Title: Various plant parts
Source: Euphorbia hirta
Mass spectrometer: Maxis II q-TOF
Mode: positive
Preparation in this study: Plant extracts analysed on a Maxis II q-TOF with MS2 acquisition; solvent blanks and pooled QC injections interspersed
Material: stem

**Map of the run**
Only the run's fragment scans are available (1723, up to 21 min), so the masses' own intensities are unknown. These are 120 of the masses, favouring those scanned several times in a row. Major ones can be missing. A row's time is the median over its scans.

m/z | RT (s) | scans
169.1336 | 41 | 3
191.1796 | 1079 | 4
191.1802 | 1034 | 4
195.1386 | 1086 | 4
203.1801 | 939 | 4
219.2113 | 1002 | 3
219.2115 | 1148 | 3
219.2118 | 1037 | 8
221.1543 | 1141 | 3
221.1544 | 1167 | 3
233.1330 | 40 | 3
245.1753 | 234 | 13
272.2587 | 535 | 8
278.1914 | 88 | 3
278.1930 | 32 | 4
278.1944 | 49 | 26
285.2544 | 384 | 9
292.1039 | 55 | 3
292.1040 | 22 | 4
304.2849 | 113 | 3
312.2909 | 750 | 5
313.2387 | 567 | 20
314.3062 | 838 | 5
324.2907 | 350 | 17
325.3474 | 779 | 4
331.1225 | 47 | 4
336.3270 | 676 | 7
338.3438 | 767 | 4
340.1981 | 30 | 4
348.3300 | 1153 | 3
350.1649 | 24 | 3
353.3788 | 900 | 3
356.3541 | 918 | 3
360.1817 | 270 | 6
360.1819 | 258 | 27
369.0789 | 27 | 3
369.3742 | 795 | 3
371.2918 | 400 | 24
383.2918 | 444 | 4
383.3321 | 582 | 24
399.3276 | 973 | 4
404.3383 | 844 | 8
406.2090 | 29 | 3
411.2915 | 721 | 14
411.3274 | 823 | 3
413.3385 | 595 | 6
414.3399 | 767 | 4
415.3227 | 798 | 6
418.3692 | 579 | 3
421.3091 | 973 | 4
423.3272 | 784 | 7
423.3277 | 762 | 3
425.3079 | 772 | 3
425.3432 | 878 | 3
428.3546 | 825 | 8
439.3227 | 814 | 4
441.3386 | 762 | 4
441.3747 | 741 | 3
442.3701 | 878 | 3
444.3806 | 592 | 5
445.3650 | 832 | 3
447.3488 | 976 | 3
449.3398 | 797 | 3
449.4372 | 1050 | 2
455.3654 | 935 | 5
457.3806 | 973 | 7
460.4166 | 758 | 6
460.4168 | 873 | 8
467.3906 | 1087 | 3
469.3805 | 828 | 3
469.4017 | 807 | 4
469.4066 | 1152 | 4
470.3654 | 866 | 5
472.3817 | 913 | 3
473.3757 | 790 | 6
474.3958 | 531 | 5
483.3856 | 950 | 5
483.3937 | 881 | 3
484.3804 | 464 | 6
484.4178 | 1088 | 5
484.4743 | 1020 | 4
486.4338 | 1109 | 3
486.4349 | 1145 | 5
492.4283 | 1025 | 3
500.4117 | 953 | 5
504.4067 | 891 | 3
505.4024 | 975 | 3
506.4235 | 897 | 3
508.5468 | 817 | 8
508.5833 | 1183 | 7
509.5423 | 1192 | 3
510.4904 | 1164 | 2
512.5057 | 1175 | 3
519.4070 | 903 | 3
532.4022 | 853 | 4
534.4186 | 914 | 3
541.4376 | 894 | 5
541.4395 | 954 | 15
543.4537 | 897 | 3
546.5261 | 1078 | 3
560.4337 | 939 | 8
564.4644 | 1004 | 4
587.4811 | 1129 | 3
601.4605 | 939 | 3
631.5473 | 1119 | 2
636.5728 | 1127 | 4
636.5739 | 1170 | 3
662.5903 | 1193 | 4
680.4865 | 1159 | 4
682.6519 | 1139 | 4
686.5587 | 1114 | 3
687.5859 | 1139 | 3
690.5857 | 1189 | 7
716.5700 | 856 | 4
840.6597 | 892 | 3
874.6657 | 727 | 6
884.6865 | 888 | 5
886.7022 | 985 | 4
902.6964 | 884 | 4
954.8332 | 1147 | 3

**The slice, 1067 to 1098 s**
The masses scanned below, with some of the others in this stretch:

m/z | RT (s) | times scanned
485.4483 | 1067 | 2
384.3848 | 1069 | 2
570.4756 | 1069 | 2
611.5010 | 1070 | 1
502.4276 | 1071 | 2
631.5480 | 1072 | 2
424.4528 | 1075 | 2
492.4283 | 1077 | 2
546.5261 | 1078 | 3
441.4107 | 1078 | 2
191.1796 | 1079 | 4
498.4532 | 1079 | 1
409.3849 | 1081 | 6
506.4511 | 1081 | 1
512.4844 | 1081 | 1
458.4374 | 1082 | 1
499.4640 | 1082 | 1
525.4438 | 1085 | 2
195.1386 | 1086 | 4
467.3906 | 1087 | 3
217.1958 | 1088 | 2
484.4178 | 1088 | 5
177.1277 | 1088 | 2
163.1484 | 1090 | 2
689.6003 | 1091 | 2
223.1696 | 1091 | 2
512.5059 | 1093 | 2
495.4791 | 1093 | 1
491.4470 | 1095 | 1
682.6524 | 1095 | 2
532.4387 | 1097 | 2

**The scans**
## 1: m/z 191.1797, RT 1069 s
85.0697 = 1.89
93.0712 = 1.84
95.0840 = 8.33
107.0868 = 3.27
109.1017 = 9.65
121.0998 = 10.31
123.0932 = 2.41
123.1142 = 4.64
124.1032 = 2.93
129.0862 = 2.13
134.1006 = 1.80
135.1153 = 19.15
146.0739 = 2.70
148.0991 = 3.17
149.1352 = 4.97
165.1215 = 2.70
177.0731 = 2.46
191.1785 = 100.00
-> The ion is C14H23+. A better scan would help confirm this.

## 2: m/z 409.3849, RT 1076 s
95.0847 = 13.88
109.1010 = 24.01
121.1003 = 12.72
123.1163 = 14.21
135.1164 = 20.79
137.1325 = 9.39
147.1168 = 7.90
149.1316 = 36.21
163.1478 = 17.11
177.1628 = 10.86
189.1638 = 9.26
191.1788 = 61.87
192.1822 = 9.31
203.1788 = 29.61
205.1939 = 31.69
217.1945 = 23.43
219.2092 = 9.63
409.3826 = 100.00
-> The ion is C30H49+.
Peak assignments: 95.0847 C7H11+; 109.1010 C8H13+; 137.1325 C10H17+; 147.1168 C11H15+; 163.1478 C12H19+; 177.1628 C13H21+; 189.1638 C14H21+; 191.1788 C14H23+; 203.1788 C15H23+; 205.1939 C15H25+; 217.1945 C16H25+; 219.2092 C16H27+; 409.3826 C30H49+ precursor

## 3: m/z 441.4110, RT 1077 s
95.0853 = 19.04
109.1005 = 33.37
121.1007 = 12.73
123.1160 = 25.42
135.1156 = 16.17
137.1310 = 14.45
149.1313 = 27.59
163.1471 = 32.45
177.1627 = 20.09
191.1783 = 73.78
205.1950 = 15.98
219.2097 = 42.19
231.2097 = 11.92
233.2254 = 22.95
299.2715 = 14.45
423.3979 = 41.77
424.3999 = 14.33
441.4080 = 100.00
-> C31H53O+; most likely C31H52O as [M+H]+. No structure assigned. Likely class: Prenol lipids.
Peak assignments: 95.0853 C7H11+; 109.1005 C8H13+; 137.1310 C10H17+; 163.1471 C12H19+; 177.1627 C13H21+; 191.1783 C14H23+; 205.1950 C15H25+; 219.2097 C16H27+; 231.2097 C17H27+; 233.2254 C17H29+; 299.2715 C22H35+; 423.3979 C31H51+ (loss of H2O); 441.4080 C31H53O+ precursor

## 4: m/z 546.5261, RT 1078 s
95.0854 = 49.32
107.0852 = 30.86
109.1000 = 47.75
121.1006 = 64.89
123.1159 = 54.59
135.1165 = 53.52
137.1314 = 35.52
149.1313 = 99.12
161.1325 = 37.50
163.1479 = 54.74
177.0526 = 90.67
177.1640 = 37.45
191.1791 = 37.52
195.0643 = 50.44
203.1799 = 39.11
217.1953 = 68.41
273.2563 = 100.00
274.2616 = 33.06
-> C36H68NO2+; most likely C36H64O2 as [M+NH4]+. No structure assigned.
Peak assignments: 95.0854 C7H11+; 107.0852 C8H11+; 109.1000 C8H13+; 137.1314 C10H17+; 161.1325 C12H17+; 163.1479 C12H19+; 177.1640 C13H21+; 191.1791 C14H23+; 217.1953 C16H25+; 273.2563 C20H33+

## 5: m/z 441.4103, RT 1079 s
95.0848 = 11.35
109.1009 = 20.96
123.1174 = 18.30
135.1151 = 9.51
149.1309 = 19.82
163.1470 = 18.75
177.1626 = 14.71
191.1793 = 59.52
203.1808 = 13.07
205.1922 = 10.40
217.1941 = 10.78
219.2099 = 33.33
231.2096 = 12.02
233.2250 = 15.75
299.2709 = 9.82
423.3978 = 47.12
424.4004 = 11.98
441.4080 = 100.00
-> C31H53O+; most likely C31H52O as [M+H]+. No structure assigned.
Peak assignments: 95.0848 C7H11+; 109.1009 C8H13+; 163.1470 C12H19+; 177.1626 C13H21+; 191.1793 C14H23+; 217.1941 C16H25+; 219.2099 C16H27+; 231.2096 C17H27+; 233.2250 C17H29+; 299.2709 C22H35+; 423.3978 C31H51+ (loss of H2O); 441.4080 C31H53O+ precursor

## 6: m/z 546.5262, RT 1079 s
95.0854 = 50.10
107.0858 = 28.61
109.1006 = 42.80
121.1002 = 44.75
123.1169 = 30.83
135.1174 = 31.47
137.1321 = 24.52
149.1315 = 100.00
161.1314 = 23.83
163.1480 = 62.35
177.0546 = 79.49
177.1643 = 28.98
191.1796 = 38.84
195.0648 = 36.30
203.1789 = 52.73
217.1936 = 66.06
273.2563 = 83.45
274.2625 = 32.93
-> The ion is C36H68NO2+.
Peak assignments: 95.0854 C7H11+; 107.0858 C8H11+; 109.1006 C8H13+; 137.1321 C10H17+; 161.1314 C12H17+; 163.1480 C12H19+; 191.1796 C14H23+; 203.1789 C15H23+; 217.1936 C16H25+; 273.2563 C20H33+

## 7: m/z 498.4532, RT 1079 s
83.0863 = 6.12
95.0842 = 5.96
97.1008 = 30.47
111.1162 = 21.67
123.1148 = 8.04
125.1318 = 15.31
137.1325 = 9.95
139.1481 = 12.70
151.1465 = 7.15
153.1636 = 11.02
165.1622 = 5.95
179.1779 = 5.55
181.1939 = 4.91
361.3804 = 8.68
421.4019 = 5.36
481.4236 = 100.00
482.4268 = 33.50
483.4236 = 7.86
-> The ion is C30H60NO4+.
Peak assignments: 95.0842 C7H11+; 97.1008 C7H13+; 111.1162 C8H15+; 125.1318 C9H17+; 137.1325 C10H17+; 139.1481 C10H19+; 153.1636 C11H21+; 165.1622 C12H21+; 179.1779 C13H23+; 181.1939 C13H25+; 361.3804 C26H49+; 421.4019 C28H53O2+ (loss of C2H7NO2); 481.4236 C30H57O4+ (loss of NH3)

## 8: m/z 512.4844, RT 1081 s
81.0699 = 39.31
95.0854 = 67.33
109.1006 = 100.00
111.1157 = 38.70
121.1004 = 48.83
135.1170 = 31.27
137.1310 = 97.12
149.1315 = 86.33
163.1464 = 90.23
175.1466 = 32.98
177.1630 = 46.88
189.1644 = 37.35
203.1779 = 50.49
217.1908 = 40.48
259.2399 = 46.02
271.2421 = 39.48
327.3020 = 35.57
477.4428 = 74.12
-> C35H62NO+; most likely C35H58O as [M+NH4]+. No structure assigned.
Peak assignments: 81.0699 C6H9+; 95.0854 C7H11+; 109.1006 C8H13+; 111.1157 C8H15+; 137.1310 C10H17+; 175.1466 C13H19+; 177.1630 C13H21+; 203.1779 C15H23+; 259.2399 C19H31+; 271.2421 C20H31+; 327.3020 C24H39+; 477.4428 C35H57+ (loss of H2O + NH3)

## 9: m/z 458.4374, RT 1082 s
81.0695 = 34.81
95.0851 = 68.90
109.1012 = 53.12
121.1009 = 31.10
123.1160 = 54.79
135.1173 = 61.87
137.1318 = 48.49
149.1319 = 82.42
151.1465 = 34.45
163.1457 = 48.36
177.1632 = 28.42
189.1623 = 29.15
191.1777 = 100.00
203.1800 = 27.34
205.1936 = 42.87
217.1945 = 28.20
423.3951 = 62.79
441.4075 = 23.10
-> Elutes with scan 3, and together they fit one molecule, C31H52O, as [M+H]+ there and [M+NH4]+ here. The ion is then C31H56NO+.
Peak assignments: 81.0695 C6H9+; 95.0851 C7H11+; 109.1012 C8H13+; 137.1318 C10H17+; 177.1632 C13H21+; 189.1623 C14H21+; 191.1777 C14H23+; 205.1936 C15H25+; 217.1945 C16H25+; 423.3951 C31H51+ (loss of H2O + NH3); 441.4075 C31H53O+ (loss of NH3)

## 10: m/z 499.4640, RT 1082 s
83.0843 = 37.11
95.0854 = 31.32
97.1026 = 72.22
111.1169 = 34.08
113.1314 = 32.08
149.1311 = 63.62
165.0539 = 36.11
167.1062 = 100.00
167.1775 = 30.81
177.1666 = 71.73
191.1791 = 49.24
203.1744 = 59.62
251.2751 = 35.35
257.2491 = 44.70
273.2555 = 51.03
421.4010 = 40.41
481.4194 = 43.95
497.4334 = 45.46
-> The ion is C33H59N2O+. Another ion of the same compound would help confirm this. Much of the strong signal is not assigned to this ion.

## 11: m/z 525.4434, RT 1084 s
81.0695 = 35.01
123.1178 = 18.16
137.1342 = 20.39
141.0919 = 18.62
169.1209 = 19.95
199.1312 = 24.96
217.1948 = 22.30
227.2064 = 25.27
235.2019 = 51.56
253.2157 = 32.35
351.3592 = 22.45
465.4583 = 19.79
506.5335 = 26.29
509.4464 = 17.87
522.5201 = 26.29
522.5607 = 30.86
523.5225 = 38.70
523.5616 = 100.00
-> Tentative composition C34H57N2O2+. Another ion of the same compound would help confirm this. Much of the strong signal is not assigned to this ion.

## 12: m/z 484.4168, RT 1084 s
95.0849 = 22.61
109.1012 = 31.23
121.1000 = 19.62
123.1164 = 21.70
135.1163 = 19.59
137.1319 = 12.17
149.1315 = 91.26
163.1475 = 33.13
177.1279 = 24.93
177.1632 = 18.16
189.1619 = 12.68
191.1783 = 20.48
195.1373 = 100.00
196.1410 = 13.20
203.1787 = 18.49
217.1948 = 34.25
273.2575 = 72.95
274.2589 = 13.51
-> Tentative composition C32H54NO2+.
Peak assignments: 95.0849 C7H11+; 109.1012 C8H13+; 137.1319 C10H17+; 163.1475 C12H19+; 177.1632 C13H21+; 191.1783 C14H23+; 195.1373 C12H19O2+; 203.1787 C15H23+; 217.1948 C16H25+; 273.2575 C20H33+

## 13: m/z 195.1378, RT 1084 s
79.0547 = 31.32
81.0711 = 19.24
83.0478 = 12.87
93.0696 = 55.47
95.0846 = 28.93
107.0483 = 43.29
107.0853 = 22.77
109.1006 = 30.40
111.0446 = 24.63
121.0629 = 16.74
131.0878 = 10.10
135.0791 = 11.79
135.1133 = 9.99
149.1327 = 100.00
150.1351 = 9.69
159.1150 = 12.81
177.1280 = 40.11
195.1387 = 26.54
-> The ion is C12H19O2+.
Peak assignments: 79.0547 C6H7+; 93.0696 C7H9+; 95.0846 C7H11+; 107.0483 C7H7O+ (loss of C5H12O); 107.0853 C8H11+ (loss of C4H8O2); 109.1006 C8H13+ (loss of C4H6O2); 111.0446 C6H7O2+ (loss of C6H12); 135.0791 C9H11O+ (loss of C3H8O); 195.1387 C12H19O2+ precursor

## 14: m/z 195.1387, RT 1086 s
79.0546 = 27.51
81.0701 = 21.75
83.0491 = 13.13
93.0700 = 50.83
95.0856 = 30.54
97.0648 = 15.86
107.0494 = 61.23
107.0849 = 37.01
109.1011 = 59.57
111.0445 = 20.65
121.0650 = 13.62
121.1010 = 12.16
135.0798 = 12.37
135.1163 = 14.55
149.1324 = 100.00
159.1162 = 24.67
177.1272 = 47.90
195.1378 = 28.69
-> The ion is C12H19O2+.
Peak assignments: 79.0546 C6H7+; 81.0701 C6H9+; 83.0491 C5H7O+; 93.0700 C7H9+; 95.0856 C7H11+; 97.0648 C6H9O+ (loss of C6H10O); 107.0494 C7H7O+ (loss of C5H12O); 107.0849 C8H11+ (loss of C4H8O2); 109.1011 C8H13+ (loss of C4H6O2); 111.0445 C6H7O2+ (loss of C6H12); 121.0650 C8H9O+ (loss of C4H10O); 135.0798 C9H11O+ (loss of C3H8O); 159.1162 C12H15+ (loss of 2 H2O); 177.1272 C12H17O+ (loss of H2O); 195.1378 C12H19O2+ precursor

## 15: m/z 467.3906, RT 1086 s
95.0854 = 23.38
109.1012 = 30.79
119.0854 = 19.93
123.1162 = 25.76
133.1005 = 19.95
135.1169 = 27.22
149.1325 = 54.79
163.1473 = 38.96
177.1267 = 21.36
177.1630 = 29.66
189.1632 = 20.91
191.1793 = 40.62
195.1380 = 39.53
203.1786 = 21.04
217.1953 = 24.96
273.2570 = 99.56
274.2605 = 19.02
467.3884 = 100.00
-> The ion is C32H51O2+.
Peak assignments: 95.0854 C7H11+; 109.1012 C8H13+; 119.0854 C9H11+; 133.1005 C10H13+; 163.1473 C12H19+; 177.1267 C12H17O+; 177.1630 C13H21+; 189.1632 C14H21+; 191.1793 C14H23+; 195.1380 C12H19O2+; 203.1786 C15H23+; 217.1953 C16H25+; 273.2570 C20H33+; 467.3884 C32H51O2+ precursor

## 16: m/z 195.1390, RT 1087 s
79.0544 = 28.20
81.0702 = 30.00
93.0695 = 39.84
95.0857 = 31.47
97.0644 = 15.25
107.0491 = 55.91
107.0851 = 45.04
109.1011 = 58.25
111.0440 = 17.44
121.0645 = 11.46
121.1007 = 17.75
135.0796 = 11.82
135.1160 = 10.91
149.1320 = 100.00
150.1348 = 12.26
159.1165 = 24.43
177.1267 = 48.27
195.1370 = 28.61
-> The ion is C12H19O2+.
Peak assignments: 79.0544 C6H7+; 81.0702 C6H9+; 93.0695 C7H9+; 95.0857 C7H11+; 97.0644 C6H9O+ (loss of C6H10O); 107.0491 C7H7O+ (loss of C5H12O); 107.0851 C8H11+ (loss of C4H8O2); 109.1011 C8H13+ (loss of C4H6O2); 111.0440 C6H7O2+ (loss of C6H12); 121.0645 C8H9O+ (loss of C4H10O); 135.0796 C9H11O+ (loss of C3H8O); 159.1165 C12H15+ (loss of 2 H2O); 177.1267 C12H17O+ (loss of H2O); 195.1370 C12H19O2+ precursor

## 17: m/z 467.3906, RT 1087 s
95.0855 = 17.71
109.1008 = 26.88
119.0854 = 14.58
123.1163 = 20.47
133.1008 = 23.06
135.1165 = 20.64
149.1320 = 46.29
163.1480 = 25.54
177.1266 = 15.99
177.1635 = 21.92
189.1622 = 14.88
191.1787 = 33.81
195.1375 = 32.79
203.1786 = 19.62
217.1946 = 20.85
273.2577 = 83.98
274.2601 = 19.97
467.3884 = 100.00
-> The ion is C32H51O2+.
Peak assignments: 95.0855 C7H11+; 109.1008 C8H13+; 119.0854 C9H11+; 133.1008 C10H13+; 163.1480 C12H19+; 177.1266 C12H17O+; 177.1635 C13H21+; 189.1622 C14H21+; 191.1787 C14H23+; 195.1375 C12H19O2+; 203.1786 C15H23+; 217.1946 C16H25+; 273.2577 C20H33+; 467.3884 C32H51O2+ precursor

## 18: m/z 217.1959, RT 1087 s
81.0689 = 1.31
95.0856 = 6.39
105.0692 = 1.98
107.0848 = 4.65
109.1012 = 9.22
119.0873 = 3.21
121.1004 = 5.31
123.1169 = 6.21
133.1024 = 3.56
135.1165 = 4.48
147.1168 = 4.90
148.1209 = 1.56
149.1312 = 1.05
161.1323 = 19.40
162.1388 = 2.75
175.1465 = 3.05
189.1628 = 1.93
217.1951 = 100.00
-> The ion is C16H25+.
Peak assignments: 81.0689 C6H9+; 95.0856 C7H11+; 105.0692 C8H9+; 107.0848 C8H11+; 109.1012 C8H13+; 147.1168 C11H15+ (loss of C5H10); 161.1323 C12H17+ (loss of C4H8); 162.1388 C12H18+•; 175.1465 C13H19+ (loss of C3H6); 189.1628 C14H21+ (loss of C2H4); 217.1951 C16H25+ precursor

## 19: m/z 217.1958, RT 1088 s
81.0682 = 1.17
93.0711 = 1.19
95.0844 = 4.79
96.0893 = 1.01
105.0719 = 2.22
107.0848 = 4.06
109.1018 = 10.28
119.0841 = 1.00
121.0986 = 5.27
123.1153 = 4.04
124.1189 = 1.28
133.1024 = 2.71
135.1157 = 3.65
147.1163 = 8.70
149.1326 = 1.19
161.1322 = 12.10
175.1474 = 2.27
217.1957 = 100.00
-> The ion is C16H25+. A better scan would help confirm this.
Peak assignments: 95.0844 C7H11+; 107.0848 C8H11+; 119.0841 C9H11+ (loss of C7H14); 147.1163 C11H15+ (loss of C5H10); 161.1322 C12H17+ (loss of C4H8); 175.1474 C13H19+ (loss of C3H6); 217.1957 C16H25+ precursor

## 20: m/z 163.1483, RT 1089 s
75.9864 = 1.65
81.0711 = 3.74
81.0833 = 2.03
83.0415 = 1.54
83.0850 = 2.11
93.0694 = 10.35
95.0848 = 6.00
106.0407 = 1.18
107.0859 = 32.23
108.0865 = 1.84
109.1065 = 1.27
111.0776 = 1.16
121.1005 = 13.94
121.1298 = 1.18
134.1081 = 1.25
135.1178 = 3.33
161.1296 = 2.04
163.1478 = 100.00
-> Tentative composition C12H19+. A better scan would help confirm this.
Peak assignments: 83.0850 C6H11+ (loss of C6H8); 93.0694 C7H9+ (loss of C5H10); 95.0848 C7H11+ (loss of C5H8); 107.0859 C8H11+ (loss of C4H8); 163.1478 C12H19+ precursor

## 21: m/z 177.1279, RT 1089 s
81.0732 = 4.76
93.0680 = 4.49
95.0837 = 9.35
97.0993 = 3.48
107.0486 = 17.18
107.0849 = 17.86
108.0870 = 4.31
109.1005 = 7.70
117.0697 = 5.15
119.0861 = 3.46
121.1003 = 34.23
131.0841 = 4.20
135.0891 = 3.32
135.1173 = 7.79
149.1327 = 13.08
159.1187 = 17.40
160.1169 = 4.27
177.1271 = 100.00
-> The ion is C12H17O+.
Peak assignments: 107.0486 C7H7O+ (loss of C5H10); 107.0849 C8H11+ (loss of C4H6O); 109.1005 C8H13+ (loss of C4H4O); 117.0697 C9H9+ (loss of C3H8O); 131.0841 C10H11+ (loss of C2H6O); 177.1271 C12H17O+ precursor

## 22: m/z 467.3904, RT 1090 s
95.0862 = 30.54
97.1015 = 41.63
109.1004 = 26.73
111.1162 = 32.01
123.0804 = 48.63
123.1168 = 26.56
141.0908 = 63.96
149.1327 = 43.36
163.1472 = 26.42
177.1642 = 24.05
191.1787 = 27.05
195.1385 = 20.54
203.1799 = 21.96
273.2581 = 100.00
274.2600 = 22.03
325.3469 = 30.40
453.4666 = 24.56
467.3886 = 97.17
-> The ion is C32H51O2+. Likely class: Prenol lipids.
Peak assignments: 97.1015 C7H13+; 109.1004 C8H13+; 111.1162 C8H15+; 123.0804 C8H11O+; 141.0908 C8H13O2+; 163.1472 C12H19+; 191.1787 C14H23+; 273.2581 C20H33+; 325.3469 C22H45O+; 467.3886 C32H51O2+ precursor

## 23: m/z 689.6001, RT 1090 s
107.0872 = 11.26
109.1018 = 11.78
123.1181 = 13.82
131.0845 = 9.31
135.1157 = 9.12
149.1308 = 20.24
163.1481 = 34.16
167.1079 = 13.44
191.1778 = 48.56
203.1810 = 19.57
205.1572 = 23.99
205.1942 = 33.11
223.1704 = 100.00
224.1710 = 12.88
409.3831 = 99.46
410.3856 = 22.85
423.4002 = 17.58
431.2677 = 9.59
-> By mass alone: 163.1481 C12H19+, 131.0845 C10H11+.

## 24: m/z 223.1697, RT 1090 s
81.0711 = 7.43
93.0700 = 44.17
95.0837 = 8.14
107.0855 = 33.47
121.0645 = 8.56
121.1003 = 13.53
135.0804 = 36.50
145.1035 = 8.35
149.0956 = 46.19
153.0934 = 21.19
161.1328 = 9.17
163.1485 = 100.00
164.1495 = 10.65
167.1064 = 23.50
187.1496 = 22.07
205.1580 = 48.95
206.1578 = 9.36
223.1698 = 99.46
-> C14H23O2+; most likely C14H22O2 as [M+H]+. No structure assigned.
Peak assignments: 93.0700 C7H9+; 107.0855 C8H11+; 121.0645 C8H9O+; 135.0804 C9H11O+ (loss of C5H12O); 149.0956 C10H13O+ (loss of C4H10O); 161.1328 C12H17+ (loss of C2H6O2); 163.1485 C12H19+ (loss of C2H4O2); 167.1064 C10H15O2+ (loss of C4H8); 205.1580 C14H21O+ (loss of H2O); 223.1698 C14H23O2+ precursor

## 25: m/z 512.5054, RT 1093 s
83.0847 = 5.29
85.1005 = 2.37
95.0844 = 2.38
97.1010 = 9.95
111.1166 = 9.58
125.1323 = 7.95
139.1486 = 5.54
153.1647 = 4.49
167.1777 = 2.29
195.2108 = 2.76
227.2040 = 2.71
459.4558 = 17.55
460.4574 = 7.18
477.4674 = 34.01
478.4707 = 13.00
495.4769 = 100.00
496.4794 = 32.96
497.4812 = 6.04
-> C32H66NO3+; most likely C32H62O3 as [M+NH4]+. No structure assigned.
Peak assignments: 83.0847 C6H11+; 97.1010 C7H13+; 111.1166 C8H15+; 125.1323 C9H17+; 459.4558 C32H59O+ (loss of 2 H2O + NH3); 477.4674 C32H61O2+ (loss of H2O + NH3); 495.4769 C32H63O3+ (loss of NH3)

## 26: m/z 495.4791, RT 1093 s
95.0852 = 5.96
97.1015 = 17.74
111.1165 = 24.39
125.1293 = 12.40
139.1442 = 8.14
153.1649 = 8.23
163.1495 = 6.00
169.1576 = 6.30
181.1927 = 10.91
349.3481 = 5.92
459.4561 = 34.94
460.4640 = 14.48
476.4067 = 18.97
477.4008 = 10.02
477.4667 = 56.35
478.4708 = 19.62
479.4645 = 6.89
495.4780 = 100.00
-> Appears at about the same time as scan 25, and the two masses fit one molecule, C32H62O3, as [M+NH4]+ there and [M+H]+ here. The ion is then C32H63O3+.
Peak assignments: 95.0852 C7H11+; 97.1015 C7H13+; 111.1165 C8H15+; 169.1576 C11H21O+; 459.4561 C32H59O+ (loss of 2 H2O); 477.4667 C32H61O2+ (loss of H2O); 495.4780 C32H63O3+ precursor

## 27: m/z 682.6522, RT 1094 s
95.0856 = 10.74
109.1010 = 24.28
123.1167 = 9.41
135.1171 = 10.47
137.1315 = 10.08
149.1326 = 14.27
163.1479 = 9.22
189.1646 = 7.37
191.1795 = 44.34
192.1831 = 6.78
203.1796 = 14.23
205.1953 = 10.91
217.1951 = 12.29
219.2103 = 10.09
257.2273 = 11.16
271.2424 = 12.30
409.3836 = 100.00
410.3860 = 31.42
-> C46H84NO2+; most likely C46H80O2 as [M+NH4]+. No structure assigned.
Peak assignments: 95.0856 C7H11+; 109.1010 C8H13+; 137.1315 C10H17+; 163.1479 C12H19+; 191.1795 C14H23+; 203.1796 C15H23+; 205.1953 C15H25+; 217.1951 C16H25+; 219.2103 C16H27+; 271.2424 C20H31+; 409.3836 C30H49+

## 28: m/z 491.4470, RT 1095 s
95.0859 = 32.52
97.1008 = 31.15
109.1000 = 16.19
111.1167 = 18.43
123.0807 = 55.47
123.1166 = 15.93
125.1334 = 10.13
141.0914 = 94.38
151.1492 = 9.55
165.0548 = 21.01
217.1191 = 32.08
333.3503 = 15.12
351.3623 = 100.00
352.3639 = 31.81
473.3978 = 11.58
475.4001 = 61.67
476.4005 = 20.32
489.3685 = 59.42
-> By mass alone: 123.0807 C8H11O+, 111.1167 C8H15+, 109.1000 C8H13+, 97.1008 C7H13+, 95.0859 C7H11+.

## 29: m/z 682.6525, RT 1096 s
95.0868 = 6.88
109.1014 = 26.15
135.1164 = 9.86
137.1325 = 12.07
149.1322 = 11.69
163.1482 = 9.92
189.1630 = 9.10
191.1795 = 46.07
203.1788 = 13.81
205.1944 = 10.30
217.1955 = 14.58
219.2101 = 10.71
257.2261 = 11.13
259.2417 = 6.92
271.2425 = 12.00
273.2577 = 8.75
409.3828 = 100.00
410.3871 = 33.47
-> C46H84NO2+; most likely C46H80O2 as [M+NH4]+. No structure assigned.
Peak assignments: 109.1014 C8H13+; 137.1325 C10H17+; 163.1482 C12H19+; 189.1630 C14H21+; 191.1795 C14H23+; 203.1788 C15H23+; 205.1944 C15H25+; 217.1955 C16H25+; 219.2101 C16H27+; 257.2261 C19H29+; 259.2417 C19H31+; 271.2425 C20H31+; 273.2577 C20H33+; 409.3828 C30H49+

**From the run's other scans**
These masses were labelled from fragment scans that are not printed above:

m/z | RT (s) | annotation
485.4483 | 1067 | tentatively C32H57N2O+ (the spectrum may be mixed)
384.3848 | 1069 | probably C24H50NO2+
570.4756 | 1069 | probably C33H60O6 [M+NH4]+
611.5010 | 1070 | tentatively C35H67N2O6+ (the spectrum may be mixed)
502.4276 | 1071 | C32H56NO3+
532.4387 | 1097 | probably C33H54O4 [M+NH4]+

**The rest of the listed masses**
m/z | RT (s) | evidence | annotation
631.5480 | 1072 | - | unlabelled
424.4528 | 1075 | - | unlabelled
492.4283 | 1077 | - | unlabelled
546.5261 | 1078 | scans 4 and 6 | probably C36H64O2 [M+NH4]+
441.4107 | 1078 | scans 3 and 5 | probably C31H52O [M+H]+
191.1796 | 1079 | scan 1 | probably C14H23+
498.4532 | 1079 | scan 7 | C30H60NO4+
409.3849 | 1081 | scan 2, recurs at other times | C30H49+ (perhaps background, or a peak's tail)
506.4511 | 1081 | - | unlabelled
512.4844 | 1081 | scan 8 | probably C35H58O [M+NH4]+
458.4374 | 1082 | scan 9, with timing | probably [M+NH4]+ of the molecule that gives 441.4107 (C31H52O)
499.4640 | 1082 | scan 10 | probably C33H59N2O+ (the spectrum may be mixed)
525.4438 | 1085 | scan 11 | tentatively C34H57N2O2+ (the spectrum may be mixed)
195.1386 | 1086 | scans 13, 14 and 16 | C12H19O2+
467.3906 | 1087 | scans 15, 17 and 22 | C32H51O2+
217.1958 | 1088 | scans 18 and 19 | C16H25+
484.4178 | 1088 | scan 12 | tentatively C32H54NO2+
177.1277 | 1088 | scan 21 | C12H17O+
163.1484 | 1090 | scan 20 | tentatively C12H19+
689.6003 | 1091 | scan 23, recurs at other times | unlabelled (perhaps background, or a peak's tail)
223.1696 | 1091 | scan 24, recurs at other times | probably C14H22O2 [M+H]+ (perhaps background, or a peak's tail)
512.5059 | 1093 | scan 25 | probably C32H62O3 [M+NH4]+
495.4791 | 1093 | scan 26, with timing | probably [M+H]+ of the molecule that gives 512.5059 (C32H62O3)
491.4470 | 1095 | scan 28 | unlabelled
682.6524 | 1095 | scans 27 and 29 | probably C46H80O2 [M+NH4]+

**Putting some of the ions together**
- At 1078 s, 2 masses probably come from one molecule, C31H52O: 441.4107 [M+H]+ and 458.4374 [M+NH4]+.
- At 1093 s, 2 masses probably come from one molecule, C32H62O3: 512.5059 [M+NH4]+ and 495.4791 [M+H]+.